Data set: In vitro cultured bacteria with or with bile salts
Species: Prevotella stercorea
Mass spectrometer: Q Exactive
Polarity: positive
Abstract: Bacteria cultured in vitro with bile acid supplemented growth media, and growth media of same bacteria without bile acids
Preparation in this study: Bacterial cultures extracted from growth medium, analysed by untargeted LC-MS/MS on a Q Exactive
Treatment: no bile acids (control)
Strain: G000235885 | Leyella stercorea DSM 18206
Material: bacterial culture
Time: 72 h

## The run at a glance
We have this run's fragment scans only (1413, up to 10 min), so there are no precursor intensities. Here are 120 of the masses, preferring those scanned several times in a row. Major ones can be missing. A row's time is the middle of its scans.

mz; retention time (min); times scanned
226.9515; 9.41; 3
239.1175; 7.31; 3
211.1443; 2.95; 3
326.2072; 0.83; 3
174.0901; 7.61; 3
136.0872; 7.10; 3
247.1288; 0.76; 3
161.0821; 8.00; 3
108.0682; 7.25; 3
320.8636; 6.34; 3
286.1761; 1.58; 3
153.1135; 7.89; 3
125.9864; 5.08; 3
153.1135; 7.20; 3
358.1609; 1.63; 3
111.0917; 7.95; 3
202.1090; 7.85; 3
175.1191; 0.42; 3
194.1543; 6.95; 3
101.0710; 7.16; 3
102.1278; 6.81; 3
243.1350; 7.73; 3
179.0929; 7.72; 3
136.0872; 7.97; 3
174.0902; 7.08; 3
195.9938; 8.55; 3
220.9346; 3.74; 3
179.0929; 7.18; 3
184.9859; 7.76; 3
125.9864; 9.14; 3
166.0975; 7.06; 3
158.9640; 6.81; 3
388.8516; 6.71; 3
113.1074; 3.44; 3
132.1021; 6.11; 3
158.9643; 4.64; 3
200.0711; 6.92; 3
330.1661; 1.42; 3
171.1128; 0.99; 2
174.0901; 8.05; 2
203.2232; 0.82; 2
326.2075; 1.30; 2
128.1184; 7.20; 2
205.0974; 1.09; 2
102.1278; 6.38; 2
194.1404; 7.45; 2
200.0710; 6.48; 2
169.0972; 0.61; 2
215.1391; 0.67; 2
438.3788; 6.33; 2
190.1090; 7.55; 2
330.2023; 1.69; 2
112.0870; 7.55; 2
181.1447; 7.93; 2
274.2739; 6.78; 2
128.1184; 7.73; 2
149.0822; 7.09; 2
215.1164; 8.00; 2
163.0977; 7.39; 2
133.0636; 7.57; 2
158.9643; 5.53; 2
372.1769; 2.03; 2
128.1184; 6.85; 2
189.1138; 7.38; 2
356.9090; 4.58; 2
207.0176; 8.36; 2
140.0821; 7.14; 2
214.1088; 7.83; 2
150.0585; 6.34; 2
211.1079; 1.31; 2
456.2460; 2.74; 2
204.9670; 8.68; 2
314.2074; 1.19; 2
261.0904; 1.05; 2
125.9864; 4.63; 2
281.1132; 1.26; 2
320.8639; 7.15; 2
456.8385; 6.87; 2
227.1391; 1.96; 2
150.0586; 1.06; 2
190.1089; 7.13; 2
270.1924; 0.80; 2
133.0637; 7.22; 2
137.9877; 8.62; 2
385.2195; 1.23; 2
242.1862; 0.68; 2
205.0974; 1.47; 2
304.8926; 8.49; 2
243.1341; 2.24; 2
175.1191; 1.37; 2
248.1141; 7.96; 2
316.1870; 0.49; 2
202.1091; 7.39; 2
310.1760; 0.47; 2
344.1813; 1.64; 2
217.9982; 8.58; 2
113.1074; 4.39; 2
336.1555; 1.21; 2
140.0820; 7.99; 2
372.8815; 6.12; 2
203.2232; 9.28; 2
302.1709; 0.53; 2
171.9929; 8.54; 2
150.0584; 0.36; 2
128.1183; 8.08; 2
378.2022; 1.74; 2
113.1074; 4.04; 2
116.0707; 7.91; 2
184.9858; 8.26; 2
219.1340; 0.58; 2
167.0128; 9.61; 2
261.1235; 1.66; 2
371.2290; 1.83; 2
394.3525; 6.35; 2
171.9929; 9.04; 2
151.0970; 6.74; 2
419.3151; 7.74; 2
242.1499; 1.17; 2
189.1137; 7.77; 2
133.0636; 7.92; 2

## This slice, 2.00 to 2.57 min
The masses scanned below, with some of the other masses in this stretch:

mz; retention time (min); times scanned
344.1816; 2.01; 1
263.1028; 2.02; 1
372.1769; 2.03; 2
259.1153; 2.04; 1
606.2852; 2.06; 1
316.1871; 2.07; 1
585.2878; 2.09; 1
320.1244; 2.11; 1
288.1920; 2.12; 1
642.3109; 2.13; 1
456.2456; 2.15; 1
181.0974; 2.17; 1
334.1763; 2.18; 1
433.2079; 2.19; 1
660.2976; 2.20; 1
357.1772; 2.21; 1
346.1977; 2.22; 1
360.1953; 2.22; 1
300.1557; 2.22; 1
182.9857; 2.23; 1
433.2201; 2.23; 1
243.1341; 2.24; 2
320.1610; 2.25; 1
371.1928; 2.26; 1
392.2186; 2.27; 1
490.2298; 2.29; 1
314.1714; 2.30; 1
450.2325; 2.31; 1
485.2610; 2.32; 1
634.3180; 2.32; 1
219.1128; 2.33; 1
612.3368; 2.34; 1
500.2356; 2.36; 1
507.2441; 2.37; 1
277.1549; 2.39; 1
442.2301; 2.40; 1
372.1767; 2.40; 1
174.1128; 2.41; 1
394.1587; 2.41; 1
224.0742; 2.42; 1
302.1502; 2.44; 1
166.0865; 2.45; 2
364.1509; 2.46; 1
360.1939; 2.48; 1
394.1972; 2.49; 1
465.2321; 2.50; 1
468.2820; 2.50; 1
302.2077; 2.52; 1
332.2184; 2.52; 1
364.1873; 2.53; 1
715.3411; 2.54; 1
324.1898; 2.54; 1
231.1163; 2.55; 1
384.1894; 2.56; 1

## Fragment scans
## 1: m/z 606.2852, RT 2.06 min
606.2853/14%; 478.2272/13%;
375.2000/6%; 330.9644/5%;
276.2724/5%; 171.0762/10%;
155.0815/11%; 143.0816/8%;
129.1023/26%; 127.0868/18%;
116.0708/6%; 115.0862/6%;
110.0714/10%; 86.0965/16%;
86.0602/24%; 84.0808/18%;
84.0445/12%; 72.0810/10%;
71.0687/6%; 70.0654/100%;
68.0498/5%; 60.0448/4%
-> Likely formula C25H41N7O9 ([M+Na]+, ion C25H41N7NaO9+). Class: Polypeptides. This ion alone may not settle the call.
Fragment ions:
m/z 606.2853 C25H41N7NaO9+ precursor
m/z 171.0762 C7H11N2O3+
m/z 155.0815 C7H11N2O2+
m/z 143.0816 C6H11N2O2+
m/z 129.1023 C6H13N2O+
m/z 127.0868 C6H11N2O+
m/z 116.0708 C5H10NO2+
m/z 115.0862 C5H11N2O+
m/z 110.0714 C5H8N3+
m/z 86.0965 C5H12N+
m/z 86.0602 C4H8NO+
m/z 84.0808 C5H10N+
m/z 84.0445 C4H6NO+
m/z 72.0810 C4H10N+
m/z 70.0654 C4H8N+
m/z 68.0498 C4H6N+
m/z 60.0448 C2H6NO+

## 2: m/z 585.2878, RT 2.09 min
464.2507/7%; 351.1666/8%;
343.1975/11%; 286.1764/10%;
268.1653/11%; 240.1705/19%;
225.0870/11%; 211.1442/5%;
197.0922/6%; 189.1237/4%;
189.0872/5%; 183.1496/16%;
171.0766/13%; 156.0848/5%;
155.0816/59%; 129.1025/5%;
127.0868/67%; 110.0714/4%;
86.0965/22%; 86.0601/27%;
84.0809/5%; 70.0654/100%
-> Likely formula C25H40N6O10 ([M+H]+, ion C25H41N6O10+).
Fragment ions:
m/z 286.1764 C13H24N3O4+
m/z 268.1653 C13H22N3O3+
m/z 240.1705 C12H22N3O2+
m/z 225.0870 C10H13N2O4+
m/z 211.1442 C11H19N2O2+
m/z 197.0922 C9H13N2O3+
m/z 189.1237 C8H17N2O3+
m/z 189.0872 C7H13N2O4+
m/z 183.1496 C10H19N2O+
m/z 171.0766 C7H11N2O3+
m/z 155.0816 C7H11N2O2+
m/z 129.1025 C6H13N2O+
m/z 127.0868 C6H11N2O+
m/z 110.0714 C5H8N3+
m/z 86.0965 C5H12N+
m/z 86.0601 C4H8NO+
m/z 84.0809 C5H10N+
m/z 70.0654 C4H8N+

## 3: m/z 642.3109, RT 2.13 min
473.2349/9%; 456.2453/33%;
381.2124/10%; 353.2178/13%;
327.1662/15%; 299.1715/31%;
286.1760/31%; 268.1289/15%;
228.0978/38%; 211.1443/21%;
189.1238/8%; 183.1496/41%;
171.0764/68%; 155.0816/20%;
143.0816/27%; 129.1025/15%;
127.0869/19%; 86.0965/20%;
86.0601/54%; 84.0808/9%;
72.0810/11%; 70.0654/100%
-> Best ion formula, uncertain: C36H44N5O4S+.
Fragment ions:
m/z 473.2349 C31H29N4O+
m/z 353.2178 C17H29N4O4+
m/z 327.1662 C20H25NOS+•
m/z 299.1715 C13H23N4O4+
m/z 286.1760 C13H24N3O4+
m/z 268.1289 C12H18N3O4+
m/z 228.0978 C9H14N3O4+
m/z 211.1443 C11H19N2O2+
m/z 189.1238 C8H17N2O3+
m/z 183.1496 C10H19N2O+
m/z 171.0764 C7H11N2O3+
m/z 155.0816 C7H11N2O2+
m/z 143.0816 C6H11N2O2+
m/z 129.1025 C6H13N2O+
m/z 127.0869 C6H11N2O+
m/z 86.0965 C5H12N+
m/z 86.0601 C4H8NO+
m/z 84.0808 C5H10N+
m/z 72.0810 C4H10N+
m/z 70.0654 C4H8N+

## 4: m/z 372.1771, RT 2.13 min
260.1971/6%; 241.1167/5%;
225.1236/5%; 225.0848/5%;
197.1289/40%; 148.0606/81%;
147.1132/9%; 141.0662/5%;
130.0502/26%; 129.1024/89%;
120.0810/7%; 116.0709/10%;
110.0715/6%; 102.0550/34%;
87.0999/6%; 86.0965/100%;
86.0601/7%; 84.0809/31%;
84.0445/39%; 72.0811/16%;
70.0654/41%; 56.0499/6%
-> Likely formula C16H25N3O7 ([M+H]+, ion C16H26N3O7+). Class: Polypeptides.
Fragment ions:
m/z 225.1236 C11H17N2O3+
m/z 197.1289 C10H17N2O2+
m/z 148.0606 C5H10NO4+
m/z 147.1132 C6H15N2O2+
m/z 141.0662 C6H9N2O2+
m/z 130.0502 C5H8NO3+
m/z 129.1024 C6H13N2O+
m/z 120.0810 C8H10N+
m/z 116.0709 C5H10NO2+
m/z 110.0715 C5H8N3+
m/z 102.0550 C4H8NO2+
m/z 86.0965 C5H12N+
m/z 86.0601 C4H8NO+
m/z 84.0809 C5H10N+
m/z 84.0445 C4H6NO+
m/z 72.0811 C4H10N+
m/z 70.0654 C4H8N+
m/z 56.0499 C3H6N+
Ranked candidates:
CC(C)CC(NC(=O)C1CCC(=O)N1)C(=O)NC(CCC(=O)O)C(=O)O as [M+H]+ (in silico) (15%)
Glu-Leu-Glu, CC(C)CC(NC(=O)C(N)CCC(=O)O)C(=O)NC(CCC(=O)O)C(=O)O as [M+H-H2O]+ (10%)
other (75%)

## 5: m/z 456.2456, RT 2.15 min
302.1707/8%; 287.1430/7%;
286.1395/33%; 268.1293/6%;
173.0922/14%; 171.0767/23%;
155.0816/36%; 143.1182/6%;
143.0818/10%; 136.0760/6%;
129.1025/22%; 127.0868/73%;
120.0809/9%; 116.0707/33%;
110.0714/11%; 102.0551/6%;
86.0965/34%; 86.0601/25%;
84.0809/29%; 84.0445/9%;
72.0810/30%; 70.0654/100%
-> Likely formula C20H33N5O7 ([M+H]+, ion C20H34N5O7+). Class: Polypeptides. A better scan would help confirm this.
Fragment ions:
m/z 302.1707 C13H24N3O5+
m/z 286.1395 C12H20N3O5+
m/z 268.1293 C12H18N3O4+
m/z 173.0922 C7H13N2O3+
m/z 171.0767 C7H11N2O3+
m/z 155.0816 C7H11N2O2+
m/z 143.1182 C7H15N2O+
m/z 143.0818 C6H11N2O2+
m/z 136.0760 C8H10NO+
m/z 129.1025 C6H13N2O+
m/z 127.0868 C6H11N2O+
m/z 120.0809 C8H10N+
m/z 116.0707 C5H10NO2+
m/z 110.0714 C5H8N3+
m/z 102.0551 C4H8NO2+
m/z 86.0965 C5H12N+
m/z 86.0601 C4H8NO+
m/z 84.0809 C5H10N+
m/z 84.0445 C4H6NO+
m/z 72.0810 C4H10N+
m/z 70.0654 C4H8N+
Ranked candidates for C20H33N5O7 [M+H]+:
CC(C)CC(NC(=O)CNC(=O)C1CC(O)CN1C(=O)C1CCCN1C(=O)CN)C(=O)O (in silico) (8%)
CCC(C)C(NC(=O)CNC(=O)C1CC(O)CN1C(=O)C1CCCN1C(=O)CN)C(=O)O (in silico) (3%)
other (89%)

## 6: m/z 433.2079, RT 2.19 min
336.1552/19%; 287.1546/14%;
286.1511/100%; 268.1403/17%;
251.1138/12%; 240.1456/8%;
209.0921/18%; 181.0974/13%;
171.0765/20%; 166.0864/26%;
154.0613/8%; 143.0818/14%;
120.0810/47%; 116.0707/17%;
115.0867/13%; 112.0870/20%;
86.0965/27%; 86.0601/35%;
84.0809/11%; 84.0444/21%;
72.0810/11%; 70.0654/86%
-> Best ion formula, uncertain: C21H29N4O6+.
Fragment ions:
m/z 336.1552 C16H22N3O5+ (loss of C5H7NO)
m/z 251.1138 C11H15N4O3+
m/z 209.0921 C10H13N2O3+
m/z 181.0974 C9H13N2O2+
m/z 171.0765 C7H11N2O3+
m/z 166.0864 C9H12NO2+
m/z 154.0613 C6H8N3O2+
m/z 143.0818 C6H11N2O2+
m/z 120.0810 C8H10N+
m/z 116.0707 C5H10NO2+
m/z 115.0867 C5H11N2O+
m/z 112.0870 C5H10N3+
m/z 86.0965 C5H12N+
m/z 86.0601 C4H8NO+
m/z 84.0809 C5H10N+
m/z 84.0444 C4H6NO+
m/z 72.0810 C4H10N+
m/z 70.0654 C4H8N+
Ranked candidates for C21H28N4O6 [M+H]+:
O=C(CNC(=O)C1CC(O)CN1C(=O)C1CCCN1)NC(Cc1ccccc1)C(=O)O (in silico) (11%)
other (89%)

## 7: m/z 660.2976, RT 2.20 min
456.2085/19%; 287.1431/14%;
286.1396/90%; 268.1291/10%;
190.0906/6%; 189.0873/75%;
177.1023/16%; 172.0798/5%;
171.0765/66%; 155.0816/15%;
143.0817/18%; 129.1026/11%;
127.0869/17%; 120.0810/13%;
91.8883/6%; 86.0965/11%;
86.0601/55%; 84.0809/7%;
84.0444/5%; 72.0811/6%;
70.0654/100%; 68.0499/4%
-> Fragments with one fitting formula: 171.0765 C7H11N2O3+, 155.0816 C7H11N2O2+, 143.0817 C6H11N2O2+, 129.1026 C6H13N2O+, 127.0869 C6H11N2O+, 120.0810 C8H10N+, 86.0965 C5H12N+, 86.0601 C4H8NO+, 84.0809 C5H10N+, 84.0444 C4H6NO+, 72.0811 C4H10N+, 70.0654 C4H8N+. Commonly read as 70.0654 (proline immonium), though other structures fit. Tentative formulas, best first: C29H46N3O14+, score 0.09.

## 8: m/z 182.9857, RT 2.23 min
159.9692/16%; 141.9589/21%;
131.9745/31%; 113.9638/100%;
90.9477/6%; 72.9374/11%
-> Likely inorganic or metal-containing ion.

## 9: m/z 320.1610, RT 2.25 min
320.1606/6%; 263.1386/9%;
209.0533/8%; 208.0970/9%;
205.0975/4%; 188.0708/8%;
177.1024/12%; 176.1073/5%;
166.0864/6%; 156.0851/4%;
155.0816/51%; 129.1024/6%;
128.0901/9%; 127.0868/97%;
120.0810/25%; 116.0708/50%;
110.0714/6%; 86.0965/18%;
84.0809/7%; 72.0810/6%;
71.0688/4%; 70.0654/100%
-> [M+H]+ of C16H21N3O4; a weak lead is Gly-Phe-Pro, NCC(=O)NC(Cc1ccccc1)C(=O)N1CCCC1C(=O)O or something close to it.
Fragment ions:
m/z 320.1606 C16H22N3O4+ precursor
m/z 263.1386 C14H19N2O3+ (loss of C2H3NO)
m/z 208.0970 C11H14NO3+
m/z 188.0708 C11H10NO2+
m/z 177.1024 C10H13N2O+
m/z 176.1073 C11H14NO+
m/z 166.0864 C9H12NO2+
m/z 155.0816 C7H11N2O2+
m/z 129.1024 C6H13N2O+
m/z 127.0868 C6H11N2O+
m/z 120.0810 C8H10N+
m/z 116.0708 C5H10NO2+
m/z 110.0714 C5H8N3+
m/z 86.0965 C5H12N+
m/z 84.0809 C5H10N+
m/z 72.0810 C4H10N+
m/z 70.0654 C4H8N+
Ranked candidates for C16H21N3O4 [M+H]+:
Gly-Phe-Pro, NCC(=O)NC(Cc1ccccc1)C(=O)N1CCCC1C(=O)O (34%)
Gly-Pro-Phe, NCC(=O)N1CCCC1C(=O)NC(Cc1ccccc1)C(=O)O (15%)
other (51%)

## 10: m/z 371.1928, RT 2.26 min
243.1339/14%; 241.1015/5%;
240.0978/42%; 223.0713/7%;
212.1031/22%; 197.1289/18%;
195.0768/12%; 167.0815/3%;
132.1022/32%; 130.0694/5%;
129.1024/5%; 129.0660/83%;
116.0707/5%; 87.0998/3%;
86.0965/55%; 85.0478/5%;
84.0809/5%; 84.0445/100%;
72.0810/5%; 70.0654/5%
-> Likely formula C16H26N4O6 ([M+H]+, ion C16H27N4O6+).
Fragment ions:
m/z 243.1339 C11H19N2O4+
m/z 240.0978 C10H14N3O4+
m/z 223.0713 C10H11N2O4+
m/z 212.1031 C9H14N3O3+
m/z 197.1289 C10H17N2O2+
m/z 195.0768 C9H11N2O3+
m/z 132.1022 C6H14NO2+
m/z 129.1024 C6H13N2O+
m/z 129.0660 C5H9N2O2+
m/z 116.0707 C5H10NO2+
m/z 86.0965 C5H12N+
m/z 84.0809 C5H10N+
m/z 84.0445 C4H6NO+
m/z 72.0810 C4H10N+
m/z 70.0654 C4H8N+
Ranked candidates for C16H26N4O6 [M+H]+:
CC(C)CC(NC(=O)C(CCC(N)=O)NC(=O)C1CCC(=O)N1)C(=O)O (in silico) (9%)
CCC(C)C(NC(=O)C(CCC(N)=O)NC(=O)C1CCC(=O)N1)C(=O)O (in silico) (3%)
other (88%)

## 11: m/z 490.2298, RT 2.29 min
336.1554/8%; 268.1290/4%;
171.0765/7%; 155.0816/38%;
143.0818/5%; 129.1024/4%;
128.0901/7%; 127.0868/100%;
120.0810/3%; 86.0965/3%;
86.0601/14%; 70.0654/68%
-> Likely formula C23H31N5O7 ([M+H]+, ion C23H32N5O7+). Class: Polypeptides.
Fragment ions:
m/z 336.1554 C16H22N3O5+
m/z 171.0765 C7H11N2O3+
m/z 155.0816 C7H11N2O2+
m/z 143.0818 C6H11N2O2+
m/z 127.0868 C6H11N2O+
m/z 86.0601 C4H8NO+
m/z 70.0654 C4H8N+
Ranked candidates for C23H31N5O7 [M+H]+:
NCC(=O)N1CCCC1C(=O)N1CC(O)CC1C(=O)NCC(=O)NC(Cc1ccccc1)C(=O)O (in silico) (21%)
other (79%)

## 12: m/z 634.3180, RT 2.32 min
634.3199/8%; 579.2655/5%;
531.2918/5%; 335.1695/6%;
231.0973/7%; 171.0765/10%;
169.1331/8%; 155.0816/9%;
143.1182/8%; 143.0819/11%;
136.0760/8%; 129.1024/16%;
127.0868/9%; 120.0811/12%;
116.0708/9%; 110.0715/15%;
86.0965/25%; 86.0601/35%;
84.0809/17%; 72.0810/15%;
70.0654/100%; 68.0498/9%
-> Likely formula C27H45N7O9 ([M+Na]+, ion C27H45N7NaO9+). Class: Polypeptides. This ion alone may not settle the call.
Fragment ions:
m/z 634.3199 C27H45N7NaO9+ precursor
m/z 171.0765 C7H11N2O3+
m/z 169.1331 C9H17N2O+
m/z 155.0816 C7H11N2O2+
m/z 143.1182 C7H15N2O+
m/z 143.0819 C6H11N2O2+
m/z 136.0760 C8H10NO+
m/z 129.1024 C6H13N2O+
m/z 127.0868 C6H11N2O+
m/z 120.0811 C8H10N+
m/z 116.0708 C5H10NO2+
m/z 110.0715 C5H8N3+
m/z 86.0965 C5H12N+
m/z 86.0601 C4H8NO+
m/z 84.0809 C5H10N+
m/z 72.0810 C4H10N+
m/z 70.0654 C4H8N+
m/z 68.0498 C4H6N+

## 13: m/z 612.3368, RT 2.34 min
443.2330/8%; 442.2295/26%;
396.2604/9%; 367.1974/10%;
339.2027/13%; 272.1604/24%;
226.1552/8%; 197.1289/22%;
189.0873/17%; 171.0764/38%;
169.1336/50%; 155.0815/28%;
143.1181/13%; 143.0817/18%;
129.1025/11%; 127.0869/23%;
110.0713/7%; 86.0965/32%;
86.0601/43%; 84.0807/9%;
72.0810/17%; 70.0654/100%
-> Elutes with scan 12, and together they fit one molecule, C27H45N7O9, as [M+Na]+ there and [M+H]+ here. So this ion is probably C27H46N7O9+.
Fragment ions:
m/z 442.2295 C19H32N5O7+
m/z 272.1604 C12H22N3O4+
m/z 226.1552 C11H20N3O2+
m/z 197.1289 C10H17N2O2+
m/z 189.0873 C7H13N2O4+
m/z 171.0764 C7H11N2O3+
m/z 169.1336 C9H17N2O+
m/z 155.0815 C7H11N2O2+
m/z 143.1181 C7H15N2O+
m/z 143.0817 C6H11N2O2+
m/z 129.1025 C6H13N2O+
m/z 127.0869 C6H11N2O+
m/z 110.0713 C5H8N3+
m/z 86.0965 C5H12N+
m/z 86.0601 C4H8NO+
m/z 84.0807 C5H10N+
m/z 72.0810 C4H10N+
m/z 70.0654 C4H8N+

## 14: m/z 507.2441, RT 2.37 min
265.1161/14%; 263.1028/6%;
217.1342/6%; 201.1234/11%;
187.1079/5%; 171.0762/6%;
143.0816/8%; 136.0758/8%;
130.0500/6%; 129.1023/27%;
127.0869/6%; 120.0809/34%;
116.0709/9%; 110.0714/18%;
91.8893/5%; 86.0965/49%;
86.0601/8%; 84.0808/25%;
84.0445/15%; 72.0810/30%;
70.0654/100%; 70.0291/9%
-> Fragments with one fitting formula: 171.0762 C7H11N2O3+, 143.0816 C6H11N2O2+, 136.0758 C8H10NO+, 130.0500 C5H8NO3+, 129.1023 C6H13N2O+, 127.0869 C6H11N2O+, 120.0809 C8H10N+, 116.0709 C5H10NO2+, 110.0714 C5H8N3+, 86.0965 C5H12N+, 86.0601 C4H8NO+, 84.0808 C5H10N+, 84.0445 C4H6NO+, 72.0810 C4H10N+, 70.0654 C4H8N+, 70.0291 C3H4NO+. Commonly read as 120.0809 (phenylalanine immonium), 110.0714 (histidine immonium), 86.0965 (leucine or isoleucine immonium), though other structures fit.

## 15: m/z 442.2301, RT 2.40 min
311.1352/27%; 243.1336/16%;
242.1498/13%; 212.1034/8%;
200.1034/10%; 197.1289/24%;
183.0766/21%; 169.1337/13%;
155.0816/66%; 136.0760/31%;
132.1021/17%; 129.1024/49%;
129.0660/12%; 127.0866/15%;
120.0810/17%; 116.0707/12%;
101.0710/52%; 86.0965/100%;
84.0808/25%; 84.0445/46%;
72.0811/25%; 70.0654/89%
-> Best ion formula, uncertain: C19H32N5O7+.
Fragment ions:
m/z 311.1352 C13H19N4O5+
m/z 243.1336 C11H19N2O4+
m/z 242.1498 C11H20N3O3+
m/z 212.1034 C9H14N3O3+
m/z 200.1034 C8H14N3O3+
m/z 197.1289 C10H17N2O2+
m/z 183.0766 C8H11N2O3+
m/z 169.1337 C9H17N2O+
m/z 155.0816 C7H11N2O2+
m/z 136.0760 C8H10NO+
m/z 132.1021 C6H14NO2+
m/z 129.1024 C6H13N2O+
m/z 129.0660 C5H9N2O2+
m/z 127.0866 C6H11N2O+
m/z 120.0810 C8H10N+
m/z 116.0707 C5H10NO2+
m/z 101.0710 C4H9N2O+
m/z 86.0965 C5H12N+
m/z 84.0808 C5H10N+
m/z 84.0445 C4H6NO+
m/z 72.0811 C4H10N+
m/z 70.0654 C4H8N+

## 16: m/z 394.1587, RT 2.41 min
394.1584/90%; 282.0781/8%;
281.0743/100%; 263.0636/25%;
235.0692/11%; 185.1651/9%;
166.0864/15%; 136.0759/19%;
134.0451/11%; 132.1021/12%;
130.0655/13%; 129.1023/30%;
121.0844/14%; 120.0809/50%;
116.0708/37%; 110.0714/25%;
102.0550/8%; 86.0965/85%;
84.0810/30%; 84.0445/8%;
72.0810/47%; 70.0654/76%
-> Tentative formulas, best first: C22H24N3O2S+, score 0.57. The first would be C22H23N3O2S as [M+H]+. Assuming C22H24N3O2S+: fragment formulas: 281.0743 C16H13N2OS+, 263.0636 C16H11N2S+, 166.0864 C9H12NO2+, 136.0759 C8H10NO+, 132.1021 C6H14NO2+, 130.0655 C9H8N+, 129.1023 C6H13N2O+, 120.0809 C8H10N+, 116.0708 C5H10NO2+, 110.0714 C5H8N3+, 102.0550 C4H8NO2+, 86.0965 C5H12N+, 84.0810 C5H10N+, 84.0445 C4H6NO+, 72.0810 C4H10N+, 70.0654 C4H8N+.

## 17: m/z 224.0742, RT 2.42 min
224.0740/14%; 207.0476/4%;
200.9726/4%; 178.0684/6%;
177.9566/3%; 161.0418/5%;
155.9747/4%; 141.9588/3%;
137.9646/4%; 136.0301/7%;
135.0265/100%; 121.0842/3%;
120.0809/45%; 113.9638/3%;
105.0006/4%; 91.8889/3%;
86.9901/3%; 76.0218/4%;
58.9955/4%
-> [M+H]+ of C11H13NO2S; best candidate, uncertain: 2-benzyl-1,3-thiazolidine-4-carboxylic acid, O=C(O)C1CSC(Cc2ccccc2)N1. Class: Carboxylic acids and derivatives.
Fragment ions:
m/z 224.0740 C11H14NO2S+ precursor
m/z 178.0684 C10H12NS+ (loss of CH2O2)
m/z 161.0418 C10H9S+ (loss of CH5NO2)
m/z 135.0265 C8H7S+ (loss of C3H7NO2)
m/z 120.0809 C8H10N+
Ranked candidates for C11H13NO2S [M+H]+:
2-benzyl-1,3-thiazolidine-4-carboxylic acid, O=C(O)C1CSC(Cc2ccccc2)N1 (67%)
2-(4-methylphenyl)-1,3-thiazolidine-4-carboxylic acid, Cc1ccc(C2NC(C(=O)O)CS2)cc1 (4%)
other (29%)

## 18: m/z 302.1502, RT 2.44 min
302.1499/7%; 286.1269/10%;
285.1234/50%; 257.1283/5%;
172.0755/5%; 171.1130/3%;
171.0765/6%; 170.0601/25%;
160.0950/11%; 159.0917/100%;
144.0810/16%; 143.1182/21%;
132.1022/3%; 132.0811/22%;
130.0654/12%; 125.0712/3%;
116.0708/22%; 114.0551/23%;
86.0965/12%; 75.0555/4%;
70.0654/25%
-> Formula C16H19N3O3, ion [M+H]+. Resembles trp-pro (NC(Cc1c[nH]c2ccccc12)C(=O)N1CCCC1C(=O)O) but not peak for peak; possibly an isomer. Belongs to Carboxylic acids and derivatives.
Fragment ions:
m/z 302.1499 C16H20N3O3+ precursor
m/z 285.1234 C16H17N2O3+ (loss of NH3)
m/z 257.1283 C15H17N2O2+ (loss of CH3NO)
m/z 170.0601 C11H8NO+
m/z 159.0917 C10H11N2+
m/z 144.0810 C10H10N+
m/z 132.0811 C9H10N+

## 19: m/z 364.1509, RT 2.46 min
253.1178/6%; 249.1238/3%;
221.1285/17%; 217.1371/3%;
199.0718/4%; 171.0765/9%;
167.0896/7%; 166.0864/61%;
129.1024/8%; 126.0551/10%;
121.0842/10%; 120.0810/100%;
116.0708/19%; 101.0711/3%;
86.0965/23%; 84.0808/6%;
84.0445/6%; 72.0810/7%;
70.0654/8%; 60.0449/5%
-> The ion is C17H22N3O6+.
Fragment ions:
m/z 253.1178 C12H17N2O4+
m/z 221.1285 C12H17N2O2+
m/z 199.0718 C8H11N2O4+
m/z 171.0765 C7H11N2O3+
m/z 166.0864 C9H12NO2+
m/z 129.1024 C6H13N2O+
m/z 126.0551 C6H8NO2+
m/z 120.0810 C8H10N+
m/z 116.0708 C5H10NO2+
m/z 86.0965 C5H12N+
m/z 84.0808 C5H10N+
m/z 84.0445 C4H6NO+
m/z 72.0810 C4H10N+
m/z 70.0654 C4H8N+
m/z 60.0449 C2H6NO+

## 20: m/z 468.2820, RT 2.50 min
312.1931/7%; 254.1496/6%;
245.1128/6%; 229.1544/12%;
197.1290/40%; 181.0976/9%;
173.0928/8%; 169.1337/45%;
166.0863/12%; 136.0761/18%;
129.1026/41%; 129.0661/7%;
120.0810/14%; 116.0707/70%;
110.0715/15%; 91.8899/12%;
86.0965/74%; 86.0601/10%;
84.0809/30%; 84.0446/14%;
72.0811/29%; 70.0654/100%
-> Best ion formula, uncertain: C22H38N5O6+.
Fragment ions:
m/z 254.1496 C12H20N3O3+
m/z 245.1128 C10H17N2O5+
m/z 229.1544 C11H21N2O3+
m/z 197.1290 C10H17N2O2+
m/z 181.0976 C9H13N2O2+
m/z 173.0928 C7H13N2O3+
m/z 169.1337 C9H17N2O+
m/z 166.0863 C9H12NO2+
m/z 136.0761 C8H10NO+
m/z 129.1026 C6H13N2O+
m/z 129.0661 C5H9N2O2+
m/z 120.0810 C8H10N+
m/z 116.0707 C5H10NO2+
m/z 110.0715 C5H8N3+
m/z 86.0965 C5H12N+
m/z 86.0601 C4H8NO+
m/z 84.0809 C5H10N+
m/z 84.0446 C4H6NO+
m/z 72.0811 C4H10N+
m/z 70.0654 C4H8N+

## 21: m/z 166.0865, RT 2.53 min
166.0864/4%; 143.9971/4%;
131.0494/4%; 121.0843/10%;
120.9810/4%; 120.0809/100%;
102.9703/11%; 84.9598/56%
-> [M+H]+ of C9H11NO2; best candidate, uncertain: Phenylalanine, NC(Cc1ccccc1)C(=O)O.
Fragment ions:
m/z 166.0864 C9H12NO2+ precursor
m/z 120.0809 C8H10N+ (loss of CH2O2)
Ranked candidates for C9H11NO2 [M+H]+:
Phenylalanine, NC(Cc1ccccc1)C(=O)O (50%)
other (50%)

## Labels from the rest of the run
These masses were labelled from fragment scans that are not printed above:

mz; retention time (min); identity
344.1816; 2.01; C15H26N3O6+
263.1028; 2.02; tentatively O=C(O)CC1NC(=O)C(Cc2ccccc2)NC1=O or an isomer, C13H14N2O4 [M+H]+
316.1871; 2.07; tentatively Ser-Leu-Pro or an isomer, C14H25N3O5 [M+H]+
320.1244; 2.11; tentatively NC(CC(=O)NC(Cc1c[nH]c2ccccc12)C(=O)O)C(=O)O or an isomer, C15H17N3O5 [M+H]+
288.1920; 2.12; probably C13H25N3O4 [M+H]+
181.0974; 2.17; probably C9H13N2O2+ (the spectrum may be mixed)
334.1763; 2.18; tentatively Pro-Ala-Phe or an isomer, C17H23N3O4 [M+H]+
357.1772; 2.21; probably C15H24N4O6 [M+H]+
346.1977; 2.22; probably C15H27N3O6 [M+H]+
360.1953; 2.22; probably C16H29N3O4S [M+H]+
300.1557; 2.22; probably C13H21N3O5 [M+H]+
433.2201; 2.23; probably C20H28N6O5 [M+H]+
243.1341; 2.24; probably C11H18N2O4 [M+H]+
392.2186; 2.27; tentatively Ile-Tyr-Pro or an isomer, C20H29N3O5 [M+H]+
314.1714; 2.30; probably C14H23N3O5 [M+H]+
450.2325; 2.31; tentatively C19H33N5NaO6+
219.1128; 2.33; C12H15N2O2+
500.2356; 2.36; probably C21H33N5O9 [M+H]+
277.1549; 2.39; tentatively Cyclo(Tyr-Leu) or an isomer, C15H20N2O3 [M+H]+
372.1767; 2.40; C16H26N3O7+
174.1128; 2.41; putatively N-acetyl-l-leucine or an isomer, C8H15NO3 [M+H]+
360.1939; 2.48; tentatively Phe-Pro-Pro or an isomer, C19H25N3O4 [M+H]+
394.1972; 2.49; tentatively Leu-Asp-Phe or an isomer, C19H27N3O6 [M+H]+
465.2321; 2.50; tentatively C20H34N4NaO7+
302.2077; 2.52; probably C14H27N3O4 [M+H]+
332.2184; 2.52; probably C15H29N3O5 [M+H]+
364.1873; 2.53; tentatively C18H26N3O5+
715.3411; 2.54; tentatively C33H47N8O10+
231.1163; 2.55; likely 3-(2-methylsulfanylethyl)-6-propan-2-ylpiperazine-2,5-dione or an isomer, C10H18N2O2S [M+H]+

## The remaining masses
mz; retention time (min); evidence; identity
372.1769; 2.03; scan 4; probably C16H25N3O7 [M+H]+
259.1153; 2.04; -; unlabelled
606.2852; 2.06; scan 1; probably C25H41N7O9 [M+Na]+
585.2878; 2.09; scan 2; probably C25H40N6O10 [M+H]+
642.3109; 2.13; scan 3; tentatively C36H44N5O4S+
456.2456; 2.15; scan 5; probably C20H33N5O7 [M+H]+
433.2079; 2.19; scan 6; tentatively C21H29N4O6+
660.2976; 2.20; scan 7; unlabelled
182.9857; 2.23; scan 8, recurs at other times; probably an inorganic or metal-containing ion (perhaps background, or a peak's tail)
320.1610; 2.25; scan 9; tentatively Gly-Phe-Pro or an isomer, C16H21N3O4 [M+H]+
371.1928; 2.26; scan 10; probably C16H26N4O6 [M+H]+
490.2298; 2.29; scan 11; probably C23H31N5O7 [M+H]+
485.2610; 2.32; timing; probably [2M+H]+ of the molecule that gives 243.1341 (C11H18N2O4)
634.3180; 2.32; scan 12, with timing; probably [M+Na]+ of the molecule that gives 612.3368 (C27H45N7O9)
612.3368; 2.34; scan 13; probably C27H45N7O9 [M+H]+
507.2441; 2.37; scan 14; unlabelled
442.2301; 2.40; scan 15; tentatively C19H32N5O7+
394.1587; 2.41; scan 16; unlabelled
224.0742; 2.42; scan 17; tentatively 2-benzyl-1,3-thiazolidine-4-carboxylic acid, C11H13NO2S [M+H]+
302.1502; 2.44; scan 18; tentatively trp-pro or an isomer, C16H19N3O3 [M+H]+
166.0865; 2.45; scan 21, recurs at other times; tentatively Phenylalanine, C9H11NO2 [M+H]+ (perhaps background, or a peak's tail)
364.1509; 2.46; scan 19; C17H22N3O6+
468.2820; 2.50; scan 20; tentatively C22H38N5O6+
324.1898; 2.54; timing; probably [M+Na]+ of the molecule that gives 302.2077 (C14H27N3O4)
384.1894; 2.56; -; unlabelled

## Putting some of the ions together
- At 2.24 min, 2 masses probably come from one molecule, C11H18N2O4: 243.1341 [M+H]+ and 485.2610 [2M+H]+.
- At 2.34 min, 2 masses probably come from one molecule, C27H45N7O9: 612.3368 [M+H]+ and 634.3180 [M+Na]+.
- At 2.52 min, 2 masses probably come from one molecule, C14H27N3O4: 302.2077 [M+H]+ and 324.1898 [M+Na]+.